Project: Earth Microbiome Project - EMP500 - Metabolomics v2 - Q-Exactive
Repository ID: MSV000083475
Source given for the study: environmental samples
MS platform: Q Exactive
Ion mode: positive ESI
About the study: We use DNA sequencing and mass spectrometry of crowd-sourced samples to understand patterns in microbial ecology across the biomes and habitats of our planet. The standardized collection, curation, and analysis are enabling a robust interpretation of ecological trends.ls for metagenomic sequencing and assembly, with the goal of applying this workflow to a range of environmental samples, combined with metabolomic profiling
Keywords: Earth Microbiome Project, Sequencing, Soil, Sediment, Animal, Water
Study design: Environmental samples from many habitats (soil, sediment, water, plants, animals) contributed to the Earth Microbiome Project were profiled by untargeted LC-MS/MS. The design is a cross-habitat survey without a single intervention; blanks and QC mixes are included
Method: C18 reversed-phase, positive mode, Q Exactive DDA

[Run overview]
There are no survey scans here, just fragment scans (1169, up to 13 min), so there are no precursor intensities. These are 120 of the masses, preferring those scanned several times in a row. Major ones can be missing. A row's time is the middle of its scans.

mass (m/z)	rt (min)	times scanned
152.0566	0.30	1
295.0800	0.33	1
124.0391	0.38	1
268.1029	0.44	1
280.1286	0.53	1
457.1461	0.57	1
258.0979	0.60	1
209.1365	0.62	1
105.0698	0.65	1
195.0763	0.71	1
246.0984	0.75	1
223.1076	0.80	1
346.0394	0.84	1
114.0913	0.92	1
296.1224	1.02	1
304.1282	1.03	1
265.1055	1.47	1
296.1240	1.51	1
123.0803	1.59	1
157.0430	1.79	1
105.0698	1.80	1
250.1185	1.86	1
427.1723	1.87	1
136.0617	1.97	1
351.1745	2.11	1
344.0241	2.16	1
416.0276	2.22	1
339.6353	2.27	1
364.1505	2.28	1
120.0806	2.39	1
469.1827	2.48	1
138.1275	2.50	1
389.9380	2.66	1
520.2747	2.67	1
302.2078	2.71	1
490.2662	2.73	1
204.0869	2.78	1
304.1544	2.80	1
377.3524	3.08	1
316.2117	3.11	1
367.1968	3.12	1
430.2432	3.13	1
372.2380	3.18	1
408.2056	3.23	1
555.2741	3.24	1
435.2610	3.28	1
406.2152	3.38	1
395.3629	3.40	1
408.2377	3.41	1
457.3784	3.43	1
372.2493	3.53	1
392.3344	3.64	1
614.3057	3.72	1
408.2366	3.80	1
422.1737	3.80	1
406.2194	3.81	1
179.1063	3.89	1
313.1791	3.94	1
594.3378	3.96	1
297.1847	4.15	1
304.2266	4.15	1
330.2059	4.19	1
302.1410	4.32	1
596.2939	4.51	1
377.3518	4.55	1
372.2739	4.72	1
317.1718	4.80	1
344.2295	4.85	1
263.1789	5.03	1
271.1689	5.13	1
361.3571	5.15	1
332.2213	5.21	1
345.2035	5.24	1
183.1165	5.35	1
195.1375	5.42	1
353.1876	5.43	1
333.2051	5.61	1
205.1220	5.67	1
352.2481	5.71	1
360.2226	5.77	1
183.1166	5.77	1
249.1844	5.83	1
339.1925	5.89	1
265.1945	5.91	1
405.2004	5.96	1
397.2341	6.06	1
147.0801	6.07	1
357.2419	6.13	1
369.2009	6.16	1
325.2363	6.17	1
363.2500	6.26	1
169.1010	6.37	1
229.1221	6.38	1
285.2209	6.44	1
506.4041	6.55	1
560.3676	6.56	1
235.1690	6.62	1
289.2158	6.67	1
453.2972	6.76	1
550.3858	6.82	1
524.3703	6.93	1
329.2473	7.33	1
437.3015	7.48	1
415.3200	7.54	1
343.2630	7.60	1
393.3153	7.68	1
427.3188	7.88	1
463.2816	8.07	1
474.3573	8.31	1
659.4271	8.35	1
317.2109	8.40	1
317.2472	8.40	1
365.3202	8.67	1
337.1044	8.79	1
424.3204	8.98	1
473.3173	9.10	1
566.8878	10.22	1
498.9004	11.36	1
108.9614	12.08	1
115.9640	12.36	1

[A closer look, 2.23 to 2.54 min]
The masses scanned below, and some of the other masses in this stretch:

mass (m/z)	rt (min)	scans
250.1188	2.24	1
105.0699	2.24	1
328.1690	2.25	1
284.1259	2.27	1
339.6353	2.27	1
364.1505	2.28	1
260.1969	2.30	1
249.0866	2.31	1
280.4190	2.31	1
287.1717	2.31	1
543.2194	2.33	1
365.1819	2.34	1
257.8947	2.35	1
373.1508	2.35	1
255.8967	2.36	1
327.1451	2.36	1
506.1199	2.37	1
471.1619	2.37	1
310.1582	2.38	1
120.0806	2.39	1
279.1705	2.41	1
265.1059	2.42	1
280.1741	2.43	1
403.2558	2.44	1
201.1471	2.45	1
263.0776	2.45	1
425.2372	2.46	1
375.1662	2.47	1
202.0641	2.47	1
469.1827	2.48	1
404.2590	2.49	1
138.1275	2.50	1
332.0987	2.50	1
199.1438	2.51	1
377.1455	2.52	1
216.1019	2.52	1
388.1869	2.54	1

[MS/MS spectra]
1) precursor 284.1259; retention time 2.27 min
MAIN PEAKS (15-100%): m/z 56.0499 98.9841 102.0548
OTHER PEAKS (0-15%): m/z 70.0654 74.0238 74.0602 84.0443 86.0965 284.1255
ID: Likely formula C10H22NO6P ([M+H]+, ion C10H23NO6P+). Confidence 0.76.
Fragment ions:
56.0499: C3H6N+
74.0238: C2H4NO2+
74.0602: C3H8NO+
98.9841: H4O4P+
102.0548: C4H8NO2+
284.1255: precursor
Ranked candidates for C10H22NO6P [M+H]+:
CCCCCCOP(=O)(O)OCCC(N)C(=O)O (in silico): 0.15
other: 0.85

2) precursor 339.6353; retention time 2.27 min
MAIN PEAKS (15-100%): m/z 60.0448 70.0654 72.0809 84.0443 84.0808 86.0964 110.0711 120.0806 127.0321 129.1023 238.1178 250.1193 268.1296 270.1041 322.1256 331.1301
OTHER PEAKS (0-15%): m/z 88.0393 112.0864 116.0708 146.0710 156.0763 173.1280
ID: Low-mass fragments fit 129.1023 C6H13N2O+, 120.0806 C8H10N+, 116.0708 C5H10NO2+, 112.0864 C5H10N3+, 110.0711 C5H8N3+, 88.0393 C3H6NO2+, 86.0964 C5H12N+, 84.0808 C5H10N+, 84.0443 C4H6NO+, 72.0809 C4H10N+, 70.0654 C4H8N+, 60.0448 C2H6NO+. Formula: undetermined. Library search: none.

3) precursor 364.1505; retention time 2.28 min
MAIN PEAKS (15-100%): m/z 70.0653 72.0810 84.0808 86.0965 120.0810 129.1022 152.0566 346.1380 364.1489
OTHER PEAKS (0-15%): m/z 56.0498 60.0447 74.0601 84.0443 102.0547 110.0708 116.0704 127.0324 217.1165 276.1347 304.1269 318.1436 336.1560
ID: Losses from the precursor: CO to 336.1560. Low-mass fragments fit 129.1022 C6H13N2O+, 120.0810 C8H10N+, 116.0704 C5H10NO2+, 110.0708 C5H8N3+, 102.0547 C4H8NO2+, 86.0965 C5H12N+, 84.0808 C5H10N+, 84.0443 C4H6NO+, 74.0601 C3H8NO+, 72.0810 C4H10N+, 70.0653 C4H8N+, 60.0447 C2H6NO+, 56.0498 C3H6N+. Formula: undetermined. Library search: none.

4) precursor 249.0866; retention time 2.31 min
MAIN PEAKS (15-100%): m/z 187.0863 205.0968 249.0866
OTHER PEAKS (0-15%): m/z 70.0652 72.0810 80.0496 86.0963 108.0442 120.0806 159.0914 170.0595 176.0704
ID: Ion formula C12H13N2O4+; adduct and structure open. Confidence 0.99.
Fragment ions:
159.0914: C10H11N2+ (C2H2O4 lost)
176.0704: C10H10NO2+ (C2H3NO2 lost)
187.0863: C11H11N2O+ (CH2O3 lost)
205.0968: C11H13N2O2+ (CO2 lost)
249.0866: precursor

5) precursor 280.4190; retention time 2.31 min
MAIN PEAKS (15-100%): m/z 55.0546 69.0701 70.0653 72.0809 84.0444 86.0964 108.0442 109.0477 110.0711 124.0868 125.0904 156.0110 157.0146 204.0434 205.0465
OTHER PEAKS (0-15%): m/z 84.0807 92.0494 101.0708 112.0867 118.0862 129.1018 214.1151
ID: Low-mass fragments fit 72.0809 C4H10N+, 70.0653 C4H8N+, 69.0701 C5H9+, 55.0546 C4H7+. Formula: undetermined. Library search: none.

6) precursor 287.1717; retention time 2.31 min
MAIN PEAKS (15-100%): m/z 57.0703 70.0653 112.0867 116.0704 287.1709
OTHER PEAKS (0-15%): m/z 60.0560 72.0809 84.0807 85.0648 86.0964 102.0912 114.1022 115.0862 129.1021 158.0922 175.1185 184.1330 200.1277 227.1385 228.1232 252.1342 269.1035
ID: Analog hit: Arg-C5:0 | CCCCC(=O)NC(CCCNC(=N)N)C(=O)O | [M+H]+ | delta +27.9949 | +CO. So [M+H]+ of C12H22N4O4. The link is tentative.
Fragment ions:
57.0703: C4H9+
70.0653: C4H8N+
72.0809: C4H10N+
84.0807: C5H10N+
85.0648: C5H9O+
102.0912: C5H12NO+
112.0867: C5H10N3+
114.1022: C5H12N3+
115.0862: C5H11N2O+
116.0704: C5H10NO2+
158.0922: C6H12N3O2+
175.1185: C6H15N4O2+
184.1330: C10H18NO2+
200.1277: C10H18NO3+ (C2H5N3O lost)
227.1385: C11H19N2O3+ (CH4N2O lost)
228.1232: C11H18NO4+ (CH5N3 lost)
287.1709: precursor

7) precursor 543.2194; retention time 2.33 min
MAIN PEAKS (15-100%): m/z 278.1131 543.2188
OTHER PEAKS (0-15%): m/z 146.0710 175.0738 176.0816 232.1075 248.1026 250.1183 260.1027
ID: Low-mass fragments fit 146.0710 C8H8N3+. Candidate ion formulas, none certain: C25H31N6O8+ 0.21. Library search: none.

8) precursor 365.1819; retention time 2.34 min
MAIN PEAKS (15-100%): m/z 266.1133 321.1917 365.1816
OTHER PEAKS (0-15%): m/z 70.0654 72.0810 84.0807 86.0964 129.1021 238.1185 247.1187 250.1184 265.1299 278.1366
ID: Losses from the precursor: CO2 to 321.1917. Low-mass fragments fit 86.0964 C5H12N+, 72.0810 C4H10N+, 70.0654 C4H8N+. Candidate ion formulas, none certain: C17H25N4O5+ 0.50. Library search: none.

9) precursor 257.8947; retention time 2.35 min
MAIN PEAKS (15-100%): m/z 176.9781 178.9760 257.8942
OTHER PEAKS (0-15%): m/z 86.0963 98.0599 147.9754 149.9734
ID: Likely inorganic or metal-containing ion. Confidence 0.65.

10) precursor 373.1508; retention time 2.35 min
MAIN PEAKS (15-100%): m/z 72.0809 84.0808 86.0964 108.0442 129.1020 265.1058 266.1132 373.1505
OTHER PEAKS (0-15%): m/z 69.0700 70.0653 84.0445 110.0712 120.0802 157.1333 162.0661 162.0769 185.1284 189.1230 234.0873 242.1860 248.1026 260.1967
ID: Low-mass fragments fit 162.0769 C7H8N5+, 157.1333 C8H17N2O+, 129.1020 C6H13N2O+, 110.0712 C5H8N3+, 108.0442 C6H6NO+, 86.0964 C5H12N+, 84.0808 C5H10N+, 84.0445 C4H6NO+, 72.0809 C4H10N+, 70.0653 C4H8N+. Candidate ion formulas, none certain: C18H21N4O5+ 0.14. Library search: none.

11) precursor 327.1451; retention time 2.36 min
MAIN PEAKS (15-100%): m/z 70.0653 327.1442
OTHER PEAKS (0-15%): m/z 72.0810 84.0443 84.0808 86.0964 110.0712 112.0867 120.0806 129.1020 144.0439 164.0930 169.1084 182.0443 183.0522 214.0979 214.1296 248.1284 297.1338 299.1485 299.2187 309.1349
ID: Losses from the precursor: H2O to 309.1349, CH2O to 297.1338. Low-mass fragments fit 169.1084 C7H13N4O+, 164.0930 C7H10N5+, 129.1020 C6H13N2O+, 120.0806 C8H10N+, 112.0867 C5H10N3+, 110.0712 C5H8N3+, 86.0964 C5H12N+, 84.0808 C5H10N+, 84.0443 C4H6NO+, 72.0810 C4H10N+, 70.0653 C4H8N+. Formula: undetermined. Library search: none.

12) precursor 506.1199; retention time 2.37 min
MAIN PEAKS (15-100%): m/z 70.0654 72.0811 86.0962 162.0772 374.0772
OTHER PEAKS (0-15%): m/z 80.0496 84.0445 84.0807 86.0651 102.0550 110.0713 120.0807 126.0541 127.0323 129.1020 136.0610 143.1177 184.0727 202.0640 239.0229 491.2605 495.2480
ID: Losses from the precursor: C5H8O4 to 374.0772. Low-mass fragments fit 162.0772 C7H8N5+, 143.1177 C7H15N2O+, 129.1020 C6H13N2O+, 110.0713 C5H8N3+, 102.0550 C4H8NO2+, 86.0962 C5H12N+, 84.0807 C5H10N+, 84.0445 C4H6NO+, 72.0811 C4H10N+, 70.0654 C4H8N+. Formula: undetermined. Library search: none.

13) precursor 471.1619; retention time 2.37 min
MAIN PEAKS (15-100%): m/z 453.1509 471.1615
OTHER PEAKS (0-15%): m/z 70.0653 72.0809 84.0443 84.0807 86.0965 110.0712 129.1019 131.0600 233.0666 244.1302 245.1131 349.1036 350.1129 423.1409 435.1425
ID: Losses from the precursor: H2O to 453.1509. Candidate ion formulas, none certain: C21H23N6O7+ 0.59. The first would be C21H22N6O7 as [M+H]+. If C21H23N6O7+: peaks explained: 453.1509 C21H21N6O6+, 423.1409 C20H19N6O5+, 350.1129 C19H16N3O4+, 129.1019 C6H13N2O+, 86.0965 C5H12N+, 84.0807 C5H10N+, 72.0809 C4H10N+, 70.0653 C4H8N+. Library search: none.

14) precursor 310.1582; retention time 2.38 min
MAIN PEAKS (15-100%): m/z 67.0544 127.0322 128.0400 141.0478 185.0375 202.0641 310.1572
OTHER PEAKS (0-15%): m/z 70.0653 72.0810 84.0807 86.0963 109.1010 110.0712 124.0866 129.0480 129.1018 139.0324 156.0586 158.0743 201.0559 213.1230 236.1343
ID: Candidate ion formulas, none certain: C15H24N3O2S+ 0.64. The first would be C15H23N3O2S as [M+H]+. If C15H24N3O2S+: assigned ions: 202.0641 C7H12N3O2S+, 185.0375 C7H9N2O2S+, 156.0586 C6H10N3S+, 141.0478 C6H9N2S+, 127.0322 C5H7N2S+, 86.0963 C5H12N+, 84.0807 C5H10N+, 72.0810 C4H10N+, 70.0653 C4H8N+, 67.0544 C5H7+. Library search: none.

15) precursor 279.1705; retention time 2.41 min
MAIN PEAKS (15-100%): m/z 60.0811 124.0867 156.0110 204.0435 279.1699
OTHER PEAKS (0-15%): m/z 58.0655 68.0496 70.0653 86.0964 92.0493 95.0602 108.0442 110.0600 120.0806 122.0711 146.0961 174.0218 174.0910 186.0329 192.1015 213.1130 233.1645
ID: Ion formula probably C15H23N2O3+.

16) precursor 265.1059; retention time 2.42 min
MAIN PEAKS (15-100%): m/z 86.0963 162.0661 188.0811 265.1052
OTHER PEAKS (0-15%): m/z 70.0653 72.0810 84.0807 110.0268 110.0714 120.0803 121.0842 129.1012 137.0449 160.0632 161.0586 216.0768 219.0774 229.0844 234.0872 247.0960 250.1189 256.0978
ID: Losses from the precursor: H2O to 247.0960, 2 H2O to 229.0844. Low-mass fragments fit 120.0803 C8H10N+, 110.0714 C5H8N3+, 86.0963 C5H12N+, 84.0807 C5H10N+, 72.0810 C4H10N+, 70.0653 C4H8N+. Candidate ion formulas, none certain: C13H14N4NaO+ 0.11. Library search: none.

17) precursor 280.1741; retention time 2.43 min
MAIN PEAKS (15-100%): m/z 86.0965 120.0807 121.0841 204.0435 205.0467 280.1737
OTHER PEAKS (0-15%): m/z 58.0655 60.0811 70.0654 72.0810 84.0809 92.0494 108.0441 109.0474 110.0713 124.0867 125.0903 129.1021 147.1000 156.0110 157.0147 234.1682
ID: Losses from the precursor: CH2O2 to 234.1682. Low-mass fragments fit 129.1021 C6H13N2O+, 124.0867 C6H10N3+, 120.0807 C8H10N+, 110.0713 C5H8N3+, 108.0441 C6H6NO+, 92.0494 C6H6N+, 86.0965 C5H12N+, 84.0809 C5H10N+, 72.0810 C4H10N+, 70.0654 C4H8N+, 60.0811 C3H10N+, 58.0655 C3H8N+. Formula: undetermined. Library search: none.

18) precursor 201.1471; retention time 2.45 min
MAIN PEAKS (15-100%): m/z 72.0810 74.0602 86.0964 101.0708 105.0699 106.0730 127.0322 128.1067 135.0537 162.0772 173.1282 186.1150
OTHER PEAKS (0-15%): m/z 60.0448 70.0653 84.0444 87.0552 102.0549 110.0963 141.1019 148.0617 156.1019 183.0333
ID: Low-mass fragments fit 173.1282 C8H17N2O2+, 156.1019 C8H14NO2+, 141.1019 C7H13N2O+, 128.1067 C7H14NO+. Formula: undetermined. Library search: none.

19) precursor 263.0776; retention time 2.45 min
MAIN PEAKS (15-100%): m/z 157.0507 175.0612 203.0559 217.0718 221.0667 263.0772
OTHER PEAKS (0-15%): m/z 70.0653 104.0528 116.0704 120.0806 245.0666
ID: Likely formula C11H10N4O4 ([M+H]+, ion C11H11N4O4+). Confidence 0.98.
Fragment ions:
120.0806: C8H10N+
157.0507: C8H5N4+
175.0612: C8H7N4O+ (C3H4O3 lost)
203.0559: C9H7N4O2+ (C2H4O2 lost)
217.0718: C10H9N4O2+ (CH2O2 lost)
221.0667: C9H9N4O3+ (C2H2O lost)
245.0666: C11H9N4O3+ (H2O lost)
263.0772: precursor

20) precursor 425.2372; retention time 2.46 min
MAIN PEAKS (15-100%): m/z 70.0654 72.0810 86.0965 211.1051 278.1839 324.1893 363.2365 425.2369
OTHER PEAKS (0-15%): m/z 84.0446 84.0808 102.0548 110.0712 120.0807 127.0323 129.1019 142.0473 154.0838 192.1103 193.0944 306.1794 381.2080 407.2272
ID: Likely formula C18H34N4O6 ([M+Na]+, ion C18H34N4NaO6+). Confidence 0.74.
Fragment ions:
70.0654: C4H8N+
72.0810: C4H10N+
84.0446: C4H6NO+
84.0808: C5H10N+
86.0965: C5H12N+
102.0548: C4H8NO2+
110.0712: C5H8N3+
120.0807: C8H10N+
129.1019: C6H13N2O+
142.0473: C4H9NNaO3+
154.0838: C6H13NNaO2+
192.1103: C8H15N3NaO+
193.0944: C8H14N2NaO2+
211.1051: C8H16N2NaO3+
278.1839: C13H25N3NaO2+
324.1893: C14H27N3NaO4+
363.2365: C17H32N4NaO3+ (CH2O3 lost)
407.2272: C18H32N4NaO5+ (H2O lost)
425.2369: precursor

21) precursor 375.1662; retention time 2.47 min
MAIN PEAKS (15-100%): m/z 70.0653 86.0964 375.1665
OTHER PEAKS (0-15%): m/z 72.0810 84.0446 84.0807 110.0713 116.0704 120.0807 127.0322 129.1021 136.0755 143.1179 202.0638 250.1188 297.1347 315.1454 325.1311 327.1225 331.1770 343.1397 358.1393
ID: Losses from the precursor: NH3 to 358.1393, CH4O to 343.1397, CO2 to 331.1770, C2H4O2 to 315.1454. Candidate ion formulas, none certain: C18H23N4O5+ 0.77. The first would be C18H22N4O5 as [M+H]+. If C18H23N4O5+: peaks explained: 358.1393 C18H20N3O5+, 343.1397 C17H19N4O4+, 331.1770 C17H23N4O3+, 315.1454 C16H19N4O3+, 297.1347 C16H17N4O2+, 250.1188 C12H16N3O3+, 143.1179 C7H15N2O+, 136.0755 C8H10NO+, 129.1021 C6H13N2O+, 120.0807 C8H10N+, 116.0704 C5H10NO2+, 110.0713 C5H8N3+, 86.0964 C5H12N+, 84.0807 C5H10N+, 84.0446 C4H6NO+, 72.0810 C4H10N+, 70.0653 C4H8N+. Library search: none.

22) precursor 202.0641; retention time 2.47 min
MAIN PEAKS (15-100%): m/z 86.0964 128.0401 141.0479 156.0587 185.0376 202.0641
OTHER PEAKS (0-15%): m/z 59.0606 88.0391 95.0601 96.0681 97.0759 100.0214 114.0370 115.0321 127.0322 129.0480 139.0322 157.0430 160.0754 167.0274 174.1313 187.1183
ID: Tentatively Ovothiol A, Cn1cnc(S)c1CC(N)C(=O)O (C7H11N3O2S, [M+H]+). Confidence 0.53. Likely class: Carboxylic acids and derivatives.
Fragment ions:
86.0964: C5H12N+
100.0214: C4H6NS+
114.0370: C5H8NS+ (C2H4N2O2 lost)
127.0322: C5H7N2S+ (C2H5NO2 lost)
129.0480: C5H9N2S+ (C2H3NO2 lost)
139.0322: C6H7N2S+ (CH5NO2 lost)
141.0479: C6H9N2S+ (CH3NO2 lost)
156.0587: C6H10N3S+ (CH2O2 lost)
157.0430: C6H9N2OS+ (CH3NO lost)
167.0274: C7H7N2OS+ (H2O + NH3 lost)
185.0376: C7H9N2O2S+ (NH3 lost)
202.0641: precursor
Ranked candidates for C7H11N3O2S [M+H]+:
Ovothiol A, Cn1cnc(S)c1CC(N)C(=O)O: 0.53
Cn1cnc(CC(N)C(=O)O)c1S: 0.09
Cn1c(CC(N)C(=O)O)c[nH]c1=S: 0.05
other: 0.33

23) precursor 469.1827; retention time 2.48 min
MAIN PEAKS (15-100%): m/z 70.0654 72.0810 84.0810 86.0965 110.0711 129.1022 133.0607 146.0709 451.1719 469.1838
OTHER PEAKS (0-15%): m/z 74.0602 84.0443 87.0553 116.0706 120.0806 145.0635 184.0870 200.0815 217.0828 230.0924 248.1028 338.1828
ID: Losses from the precursor: H2O to 451.1719. Low-mass fragments fit 146.0709 C8H8N3+, 129.1022 C6H13N2O+, 110.0711 C5H8N3+, 87.0553 C3H7N2O+, 86.0965 C5H12N+, 84.0810 C5H10N+, 84.0443 C4H6NO+, 74.0602 C3H8NO+, 72.0810 C4H10N+, 70.0654 C4H8N+. Candidate ion formulas, none certain: C22H25N6O6+ 0.49. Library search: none.

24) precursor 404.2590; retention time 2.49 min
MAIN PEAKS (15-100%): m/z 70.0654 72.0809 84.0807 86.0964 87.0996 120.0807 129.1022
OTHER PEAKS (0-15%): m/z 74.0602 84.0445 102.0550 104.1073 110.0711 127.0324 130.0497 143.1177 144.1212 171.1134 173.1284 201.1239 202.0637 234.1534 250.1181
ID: Ion formula probably C18H35N4O6+. What was isolated is the M+1 isotope of that ion. Confidence 0.59.

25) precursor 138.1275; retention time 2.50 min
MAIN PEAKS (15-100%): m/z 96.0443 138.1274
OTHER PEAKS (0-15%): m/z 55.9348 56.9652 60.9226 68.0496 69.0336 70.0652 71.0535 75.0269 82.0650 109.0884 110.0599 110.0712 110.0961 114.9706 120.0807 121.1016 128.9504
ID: Likely formula C9H15N ([M+H]+, ion C9H16N+).

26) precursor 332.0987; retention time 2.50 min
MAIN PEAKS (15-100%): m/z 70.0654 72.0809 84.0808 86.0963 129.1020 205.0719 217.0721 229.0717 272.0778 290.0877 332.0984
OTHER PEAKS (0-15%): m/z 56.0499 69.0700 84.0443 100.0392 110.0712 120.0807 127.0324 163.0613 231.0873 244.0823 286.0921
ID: Ion formula probably C14H14N5O5+. Confidence 0.81.
Fragment ions:
56.0499: C3H6N+
69.0700: C5H9+
70.0654: C4H8N+
84.0443: C4H6NO+
100.0392: C4H6NO2+
110.0712: C5H8N3+
120.0807: C8H10N+
163.0613: C7H7N4O+
205.0719: C9H9N4O2+
217.0721: C10H9N4O2+
229.0717: C11H9N4O2+
231.0873: C11H11N4O2+
244.0823: C11H10N5O2+ (C3H4O3 lost)
272.0778: C12H10N5O3+ (C2H4O2 lost)
286.0921: C13H12N5O3+ (CH2O2 lost)
290.0877: C12H12N5O4+ (C2H2O lost)
332.0984: precursor

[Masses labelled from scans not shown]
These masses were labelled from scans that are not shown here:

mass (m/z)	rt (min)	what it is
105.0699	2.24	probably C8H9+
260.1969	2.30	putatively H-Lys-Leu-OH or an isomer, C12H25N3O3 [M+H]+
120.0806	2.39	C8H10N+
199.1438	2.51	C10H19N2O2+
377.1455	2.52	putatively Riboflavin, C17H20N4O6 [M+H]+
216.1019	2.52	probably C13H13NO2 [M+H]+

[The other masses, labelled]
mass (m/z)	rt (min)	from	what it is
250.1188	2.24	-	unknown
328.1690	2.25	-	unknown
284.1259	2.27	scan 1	probably C10H22NO6P [M+H]+
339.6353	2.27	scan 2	unknown
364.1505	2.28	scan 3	unknown
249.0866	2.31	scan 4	C12H13N2O4+
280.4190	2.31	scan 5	unknown
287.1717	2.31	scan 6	probably C12H22N4O4 [M+H]+
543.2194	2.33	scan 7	unknown
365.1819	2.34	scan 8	unknown
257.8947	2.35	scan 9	probably an inorganic or metal-containing ion
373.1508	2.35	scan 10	unknown
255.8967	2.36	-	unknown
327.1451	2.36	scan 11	unknown
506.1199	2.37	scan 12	unknown
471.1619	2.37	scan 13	unknown
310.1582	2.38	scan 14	unknown
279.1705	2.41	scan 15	tentatively C15H23N2O3+
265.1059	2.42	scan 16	unknown
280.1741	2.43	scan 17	unknown
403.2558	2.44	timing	probably [M+H]+ of the molecule that gives 425.2372 (C18H34N4O6)
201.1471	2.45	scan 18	unknown
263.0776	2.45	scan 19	probably C11H10N4O4 [M+H]+
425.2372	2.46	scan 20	probably C18H34N4O6 [M+Na]+
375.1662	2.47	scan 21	unknown
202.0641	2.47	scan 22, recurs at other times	tentatively Ovothiol A, C7H11N3O2S [M+H]+ (perhaps background, or a peak's tail)
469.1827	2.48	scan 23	unknown
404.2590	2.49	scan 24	perhaps an isotope peak of C18H35N4O6+
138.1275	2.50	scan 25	probably C9H15N [M+H]+
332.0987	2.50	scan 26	tentatively C14H14N5O5+
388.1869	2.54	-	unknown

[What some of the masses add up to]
- At 2.46 min, 2 masses probably come from one molecule, C18H34N4O6: 425.2372 [M+Na]+ and 403.2558 [M+H]+.